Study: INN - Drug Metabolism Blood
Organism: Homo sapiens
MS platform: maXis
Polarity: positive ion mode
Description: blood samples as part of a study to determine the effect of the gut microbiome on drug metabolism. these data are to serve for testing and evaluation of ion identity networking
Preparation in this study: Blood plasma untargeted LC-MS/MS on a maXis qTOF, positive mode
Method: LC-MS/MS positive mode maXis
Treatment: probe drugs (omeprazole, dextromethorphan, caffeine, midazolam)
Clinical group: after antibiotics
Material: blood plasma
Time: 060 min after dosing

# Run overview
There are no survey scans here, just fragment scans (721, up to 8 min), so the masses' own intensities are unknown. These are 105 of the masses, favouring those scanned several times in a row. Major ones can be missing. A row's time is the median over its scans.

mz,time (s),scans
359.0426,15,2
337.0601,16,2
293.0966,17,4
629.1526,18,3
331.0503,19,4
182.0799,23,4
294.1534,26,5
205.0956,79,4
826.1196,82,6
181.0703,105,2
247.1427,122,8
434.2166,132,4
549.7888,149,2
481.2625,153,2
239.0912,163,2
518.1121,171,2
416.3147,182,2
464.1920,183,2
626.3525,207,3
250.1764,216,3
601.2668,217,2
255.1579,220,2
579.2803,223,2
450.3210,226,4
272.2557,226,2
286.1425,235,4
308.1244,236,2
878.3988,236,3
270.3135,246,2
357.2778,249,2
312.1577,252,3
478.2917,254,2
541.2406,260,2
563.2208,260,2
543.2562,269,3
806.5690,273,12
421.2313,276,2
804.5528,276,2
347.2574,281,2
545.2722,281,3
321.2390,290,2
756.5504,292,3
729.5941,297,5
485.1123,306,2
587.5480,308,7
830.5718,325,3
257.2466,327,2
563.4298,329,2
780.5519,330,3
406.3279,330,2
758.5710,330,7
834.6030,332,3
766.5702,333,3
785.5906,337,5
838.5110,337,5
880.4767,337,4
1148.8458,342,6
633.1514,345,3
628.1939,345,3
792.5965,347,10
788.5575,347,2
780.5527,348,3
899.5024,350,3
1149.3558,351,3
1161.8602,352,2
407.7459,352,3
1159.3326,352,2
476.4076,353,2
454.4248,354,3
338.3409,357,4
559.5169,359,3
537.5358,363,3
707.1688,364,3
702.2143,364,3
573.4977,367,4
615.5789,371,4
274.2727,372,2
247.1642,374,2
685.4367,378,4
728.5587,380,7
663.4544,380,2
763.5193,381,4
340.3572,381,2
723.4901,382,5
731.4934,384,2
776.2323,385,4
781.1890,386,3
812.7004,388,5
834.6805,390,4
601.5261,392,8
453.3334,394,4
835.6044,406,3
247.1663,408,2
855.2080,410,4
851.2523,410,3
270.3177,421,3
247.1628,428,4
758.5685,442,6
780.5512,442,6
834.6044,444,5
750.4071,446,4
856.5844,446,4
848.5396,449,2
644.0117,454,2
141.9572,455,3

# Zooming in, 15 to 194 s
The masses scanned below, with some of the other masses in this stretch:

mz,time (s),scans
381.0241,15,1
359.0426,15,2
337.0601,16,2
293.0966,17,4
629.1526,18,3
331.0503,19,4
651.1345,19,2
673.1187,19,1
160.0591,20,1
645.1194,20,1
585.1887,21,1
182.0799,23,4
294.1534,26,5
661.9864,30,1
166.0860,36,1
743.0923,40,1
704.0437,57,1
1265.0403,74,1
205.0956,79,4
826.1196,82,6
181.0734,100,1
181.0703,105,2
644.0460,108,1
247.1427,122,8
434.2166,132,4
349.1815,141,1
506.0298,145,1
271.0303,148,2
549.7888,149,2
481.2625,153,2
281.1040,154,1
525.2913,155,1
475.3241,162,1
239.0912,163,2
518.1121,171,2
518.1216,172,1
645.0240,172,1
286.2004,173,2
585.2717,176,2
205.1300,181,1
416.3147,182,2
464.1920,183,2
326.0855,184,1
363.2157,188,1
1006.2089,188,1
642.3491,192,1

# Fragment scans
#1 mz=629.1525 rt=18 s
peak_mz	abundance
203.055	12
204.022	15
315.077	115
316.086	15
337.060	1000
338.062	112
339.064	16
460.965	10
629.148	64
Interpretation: Formula candidates: C30H29O15+ 0.26. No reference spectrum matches.

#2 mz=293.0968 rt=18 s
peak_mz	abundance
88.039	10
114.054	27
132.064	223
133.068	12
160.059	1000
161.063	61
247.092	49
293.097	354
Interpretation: Neutral formula C10H16N2O8 ([M+H]+); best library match EDTA, SMILES OC(=O)CN(CCN(CC(=O)O)CC(=O)O)CC(=O)O. Belongs to Carboxylic acids and derivatives.
Peak formulas, by exact mass:
- 88.039: C3H6NO2+
- 114.054: C5H8NO2+ loss of C5H9NO6
- 132.064: C5H10NO3+ loss of C5H7NO5
- 160.059: C6H10NO4+ loss of C4H7NO4
- 247.092: C9H15N2O6+ loss of CH2O2
- 293.097: C10H17N2O8+ (precursor)

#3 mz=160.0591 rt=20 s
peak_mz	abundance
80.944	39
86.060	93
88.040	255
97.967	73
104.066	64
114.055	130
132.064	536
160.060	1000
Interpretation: Ion formula probably C6H10NO4+. This scan alone may not settle the call.
Peak formulas, by exact mass:
- 86.060: C4H8NO+ loss of C2H2O3
- 88.040: C3H6NO2+ loss of C3H4O2
- 114.055: C5H8NO2+ loss of CH2O2
- 132.064: C5H10NO3+ loss of CO
- 160.060: C6H10NO4+ (precursor)
Possible structures (probability):
- 2-(2-oxomorpholin-4-yl)acetic acid, O=C(O)CN1CCOC(=O)C1 as [M+H]+ 8%
- N-(2-hydroxyethyl)iminodiacetic acid, O=C(O)CN(CCO)CC(=O)O as [M+H-H2O]+ 5%
- something else 87%

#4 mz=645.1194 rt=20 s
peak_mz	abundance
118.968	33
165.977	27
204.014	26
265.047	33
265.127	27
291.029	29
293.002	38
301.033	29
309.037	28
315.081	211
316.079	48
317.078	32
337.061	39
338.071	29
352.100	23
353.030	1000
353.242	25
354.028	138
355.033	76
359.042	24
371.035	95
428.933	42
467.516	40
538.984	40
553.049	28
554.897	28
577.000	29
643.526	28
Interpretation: Formula candidates: C20H31N4O16P2+ 0.13. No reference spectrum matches.

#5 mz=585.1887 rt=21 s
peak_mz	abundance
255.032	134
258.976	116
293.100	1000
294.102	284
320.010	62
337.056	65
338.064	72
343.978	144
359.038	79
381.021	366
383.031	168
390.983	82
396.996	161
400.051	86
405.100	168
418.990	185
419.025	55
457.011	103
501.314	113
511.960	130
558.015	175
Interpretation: Comes out with scan 2, and the two masses fit one molecule, C10H16N2O8, as [M+H]+ there and [2M+H]+ here. So this ion is probably C20H33N4O16+.
Peak formulas, by exact mass:
- 320.010: C6H10NO14+
- 338.064: C6H16N3O13+
- 381.021: C9H9N4O13+
- 383.031: C9H11N4O13+
- 390.983: C6H7N4O16+ loss of C14H26
- 396.996: C10H9N2O15+ loss of C10H24N2O
- 400.051: C10H14N3O14+ loss of C10H19NO2

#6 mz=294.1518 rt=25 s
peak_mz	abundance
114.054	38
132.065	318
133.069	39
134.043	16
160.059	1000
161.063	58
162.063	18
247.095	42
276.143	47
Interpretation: C12H24NO7+; most likely C12H23NO7 as [M+H]+. No structure assigned. Likely class: Carboxylic acids and derivatives.
Peak formulas, by exact mass:
- 132.065: C5H10NO3+ loss of C7H14O4
- 160.059: C6H10NO4+ loss of C6H14O3
- 276.143: C12H22NO6+ loss of H2O

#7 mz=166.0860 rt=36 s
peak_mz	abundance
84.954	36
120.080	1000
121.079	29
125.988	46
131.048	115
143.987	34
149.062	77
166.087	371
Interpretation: [M+H]+ of C9H11NO2: Phenylalanine, NC(Cc1ccccc1)C(=O)O.
Peak formulas, by exact mass:
- 120.080: C8H10N+ phenylalanine immonium
- 131.048: C9H7O+ loss of H2O + NH3
- 166.087: C9H12NO2+ (precursor)
Possible structures for C9H11NO2 [M+H]+ (probability):
- Phenylalanine, NC(Cc1ccccc1)C(=O)O 93%
- something else 7%

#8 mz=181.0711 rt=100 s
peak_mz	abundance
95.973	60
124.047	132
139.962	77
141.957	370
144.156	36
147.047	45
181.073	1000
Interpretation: Ion formula C7H9N4O2+; adduct and structure open. This scan alone may not settle the call.

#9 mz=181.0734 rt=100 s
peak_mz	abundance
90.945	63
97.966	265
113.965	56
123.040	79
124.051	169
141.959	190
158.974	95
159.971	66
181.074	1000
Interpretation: Ion formula C7H9N4O2+; adduct and structure open. This scan alone may not settle the call.

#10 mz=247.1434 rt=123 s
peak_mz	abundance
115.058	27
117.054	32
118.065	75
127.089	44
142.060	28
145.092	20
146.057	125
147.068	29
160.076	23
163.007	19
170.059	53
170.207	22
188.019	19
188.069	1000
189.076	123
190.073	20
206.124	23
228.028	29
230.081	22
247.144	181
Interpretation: Ion formula C14H19N2O2+; adduct and structure open. This scan alone may not settle the call.
Peak formulas, by exact mass:
- 118.065: C8H8N+ loss of C6H11NO2
- 170.059: C11H8NO+
- 188.069: C11H10NO2+ loss of C3H9N
- 247.144: C14H19N2O2+ (precursor)

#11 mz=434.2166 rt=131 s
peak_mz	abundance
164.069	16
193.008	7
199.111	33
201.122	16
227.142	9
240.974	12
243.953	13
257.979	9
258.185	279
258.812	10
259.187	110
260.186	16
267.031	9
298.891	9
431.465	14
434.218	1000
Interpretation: Ion formula probably C23H32NO7+. This scan alone may not settle the call.
Peak formulas, by exact mass:
- 199.111: C14H15O+
- 258.185: C17H24NO+ loss of C6H8O6
- 260.186: C13H26NO4+ loss of C10H6O3
- 434.218: C23H32NO7+ (precursor)
Possible structures for C23H31NO7 [M+H]+ (probability):
- dextrorphan O-glucuronide, CN1CCC23CCCCC2C1Cc1ccc(OC2OC(C(=O)O)C(O)C(O)C2O)cc13 24%
- CN1CCC23CCC1CC2CCc1ccc(OC2OC(C(=O)O)C(O)C(O)C2O)cc13 3%
- something else 73%

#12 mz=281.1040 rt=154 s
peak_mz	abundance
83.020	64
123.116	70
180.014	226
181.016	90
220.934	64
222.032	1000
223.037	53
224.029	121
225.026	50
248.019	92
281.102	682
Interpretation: Likely 4-[(3-chlorophenyl)carbamoyloxy]but-2-ynyl-trimethylazanium, C[N+](C)(C)CC#CCOC(=O)Nc1cccc(Cl)c1 (C14H18ClN2O2, [M]+).
Peak formulas, by exact mass:
- 123.116: C9H15+ loss of C5H3ClN2O2
- 222.032: C11H9ClNO2+ loss of C3H9N
Possible structures for C14H18ClN2O2 [M]+ (probability):
- 4-[(3-chlorophenyl)carbamoyloxy]but-2-ynyl-trimethylazanium, C[N+](C)(C)CC#CCOC(=O)Nc1cccc(Cl)c1 82%
- something else 18%

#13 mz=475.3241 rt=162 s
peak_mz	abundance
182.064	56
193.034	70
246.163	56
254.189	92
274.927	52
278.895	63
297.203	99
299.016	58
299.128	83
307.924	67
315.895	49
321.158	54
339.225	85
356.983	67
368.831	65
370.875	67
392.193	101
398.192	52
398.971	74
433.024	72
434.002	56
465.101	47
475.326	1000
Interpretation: Ion formula C24H44N4NaO4+; adduct and structure open. Another ion of the same compound would help confirm this.

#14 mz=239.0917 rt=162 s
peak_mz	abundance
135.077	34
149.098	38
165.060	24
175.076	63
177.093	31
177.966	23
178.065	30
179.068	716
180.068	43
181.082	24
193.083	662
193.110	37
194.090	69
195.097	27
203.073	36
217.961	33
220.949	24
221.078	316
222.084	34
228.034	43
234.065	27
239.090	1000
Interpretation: Ion formula C12H15O5+; adduct and structure open. This scan alone may not settle the call.

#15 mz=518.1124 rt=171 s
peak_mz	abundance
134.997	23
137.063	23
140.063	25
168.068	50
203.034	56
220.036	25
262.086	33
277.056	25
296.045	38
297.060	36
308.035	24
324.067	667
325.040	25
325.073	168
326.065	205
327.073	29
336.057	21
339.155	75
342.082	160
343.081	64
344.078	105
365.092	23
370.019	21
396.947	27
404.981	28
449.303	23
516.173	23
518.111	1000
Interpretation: [M+H]+ of C24H21ClFN3O7; a weak lead is 1-hydroxymidazolam beta-glucuronide, O=C(O)C1OC(OCc2ncc3n2-c2ccc(Cl)cc2C(c2ccccc2F)=NC3)C(O)C(O)C1O or something close to it.
Peak formulas, by exact mass:
- 168.068: C5H11FNO4+
- 342.082: C18H14ClFN3O+ loss of C6H8O6
- 518.111: C24H22ClFN3O7+ (precursor)

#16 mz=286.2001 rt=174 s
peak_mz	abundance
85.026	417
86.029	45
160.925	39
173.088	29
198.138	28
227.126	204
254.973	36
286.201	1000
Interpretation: Ion formula C15H28NO4+; adduct and structure open. This scan alone may not settle the call.

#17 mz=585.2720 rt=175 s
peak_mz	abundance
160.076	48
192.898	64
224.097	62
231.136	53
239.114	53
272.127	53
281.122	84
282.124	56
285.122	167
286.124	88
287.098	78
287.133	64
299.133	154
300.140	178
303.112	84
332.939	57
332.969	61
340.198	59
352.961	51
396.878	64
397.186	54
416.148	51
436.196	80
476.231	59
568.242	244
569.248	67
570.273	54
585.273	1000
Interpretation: Ion formula probably C33H37N4O6+. This scan alone may not settle the call.
Peak formulas, by exact mass:
- 160.076: C10H10NO+
- 239.114: C10H15N4O3+
- 281.122: C12H17N4O4+
- 282.124: C16H16N3O2+
- 286.124: C20H16NO+
- 287.098: C10H15N4O6+
- 287.133: C11H19N4O5+
- 299.133: C12H19N4O5+
- 300.140: C21H18NO+
- 397.186: C21H25N4O4+ loss of C12H12O2
- 416.148: C25H22NO5+ loss of C8H15N3O
- 476.231: C31H30N3O2+ loss of C2H7NO4
- 568.242: C33H34N3O6+ loss of NH3
- 585.273: C33H37N4O6+ (precursor)

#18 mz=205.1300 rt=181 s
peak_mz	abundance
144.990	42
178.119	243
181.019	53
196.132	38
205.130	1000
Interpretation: Ion formula C10H18N2NaO+; adduct and structure open. This scan alone may not settle the call.
Peak formulas, by exact mass:
- 178.119: C9H17NNaO+ loss of HCN
- 205.130: C10H18N2NaO+ (precursor)

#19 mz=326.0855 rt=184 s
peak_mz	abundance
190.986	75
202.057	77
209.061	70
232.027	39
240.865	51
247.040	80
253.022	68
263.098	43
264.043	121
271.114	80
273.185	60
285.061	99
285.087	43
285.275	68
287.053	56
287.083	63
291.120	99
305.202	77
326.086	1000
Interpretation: Ion formula probably C18H14ClFN3+.

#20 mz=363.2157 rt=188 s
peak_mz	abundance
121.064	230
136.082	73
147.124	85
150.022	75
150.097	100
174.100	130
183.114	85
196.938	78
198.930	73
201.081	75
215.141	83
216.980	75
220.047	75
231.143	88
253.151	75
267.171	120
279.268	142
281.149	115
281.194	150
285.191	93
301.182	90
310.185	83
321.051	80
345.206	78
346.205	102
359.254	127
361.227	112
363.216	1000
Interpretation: Ion formula C21H31O5+; adduct and structure open. This scan alone may not settle the call.

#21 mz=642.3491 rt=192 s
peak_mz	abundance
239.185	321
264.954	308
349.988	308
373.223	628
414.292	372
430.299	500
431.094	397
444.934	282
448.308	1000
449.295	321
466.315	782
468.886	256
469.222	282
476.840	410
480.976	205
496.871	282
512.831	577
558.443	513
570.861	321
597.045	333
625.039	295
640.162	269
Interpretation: Ion formula probably C32H52NO12+. This scan alone may not settle the call. Much of the strong signal is not assigned to this ion.

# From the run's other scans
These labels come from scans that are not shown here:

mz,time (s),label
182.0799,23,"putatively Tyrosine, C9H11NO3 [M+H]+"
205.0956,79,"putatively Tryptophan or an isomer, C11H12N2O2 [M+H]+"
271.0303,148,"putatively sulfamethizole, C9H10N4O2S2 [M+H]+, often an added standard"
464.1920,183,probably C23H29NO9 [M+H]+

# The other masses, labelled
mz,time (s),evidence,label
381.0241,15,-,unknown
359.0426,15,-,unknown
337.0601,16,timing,"probably [M+2Na-H]+ of the molecule that gives 293.0966 (putatively EDTA), usually a lab contaminant"
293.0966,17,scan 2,"putatively EDTA, C10H16N2O8 [M+H]+, usually a lab contaminant"
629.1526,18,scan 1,unknown
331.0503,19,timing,"probably [M+K]+ of the molecule that gives 293.0966 (putatively EDTA), usually a lab contaminant"
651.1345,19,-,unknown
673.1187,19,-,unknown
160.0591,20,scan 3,tentatively C6H10NO4+
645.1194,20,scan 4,unknown
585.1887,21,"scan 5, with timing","probably [2M+H]+ of the molecule that gives 293.0966 (putatively EDTA), usually a lab contaminant"
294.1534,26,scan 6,probably C12H23NO7 [M+H]+
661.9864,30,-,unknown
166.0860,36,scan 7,"Phenylalanine, C9H11NO2 [M+H]+"
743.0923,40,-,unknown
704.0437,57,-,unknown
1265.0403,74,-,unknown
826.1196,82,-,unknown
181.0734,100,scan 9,probably C7H9N4O2+
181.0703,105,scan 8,probably C7H9N4O2+
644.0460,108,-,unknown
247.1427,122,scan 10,probably C14H19N2O2+
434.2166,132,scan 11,tentatively C23H32NO7+
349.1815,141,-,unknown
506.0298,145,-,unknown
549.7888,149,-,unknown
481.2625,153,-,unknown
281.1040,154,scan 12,"likely 4-[(3-chlorophenyl)carbamoyloxy]but-2-ynyl-trimethylazanium, C14H18ClN2O2 [M]+"
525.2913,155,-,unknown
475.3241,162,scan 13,probably C24H44N4NaO4+
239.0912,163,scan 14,probably C12H15O5+
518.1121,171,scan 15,"tentatively 1-hydroxymidazolam beta-glucuronide or an isomer, C24H21ClFN3O7 [M+H]+"
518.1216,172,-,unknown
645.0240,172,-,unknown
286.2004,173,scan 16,probably C15H28NO4+
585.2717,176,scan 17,tentatively C33H37N4O6+
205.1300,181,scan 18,probably C10H18N2NaO+
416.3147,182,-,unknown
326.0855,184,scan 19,tentatively C18H14ClFN3+
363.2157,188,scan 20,probably C21H31O5+
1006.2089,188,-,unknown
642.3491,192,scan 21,tentatively C32H52NO12+ (the spectrum may be mixed)

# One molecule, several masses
- At 17 s, 4 masses probably come from one molecule, putatively EDTA (C10H16N2O8), usually a lab contaminant: 293.0966 [M+H]+, 331.0503 [M+K]+, 337.0601 [M+2Na-H]+ and 585.1887 [2M+H]+.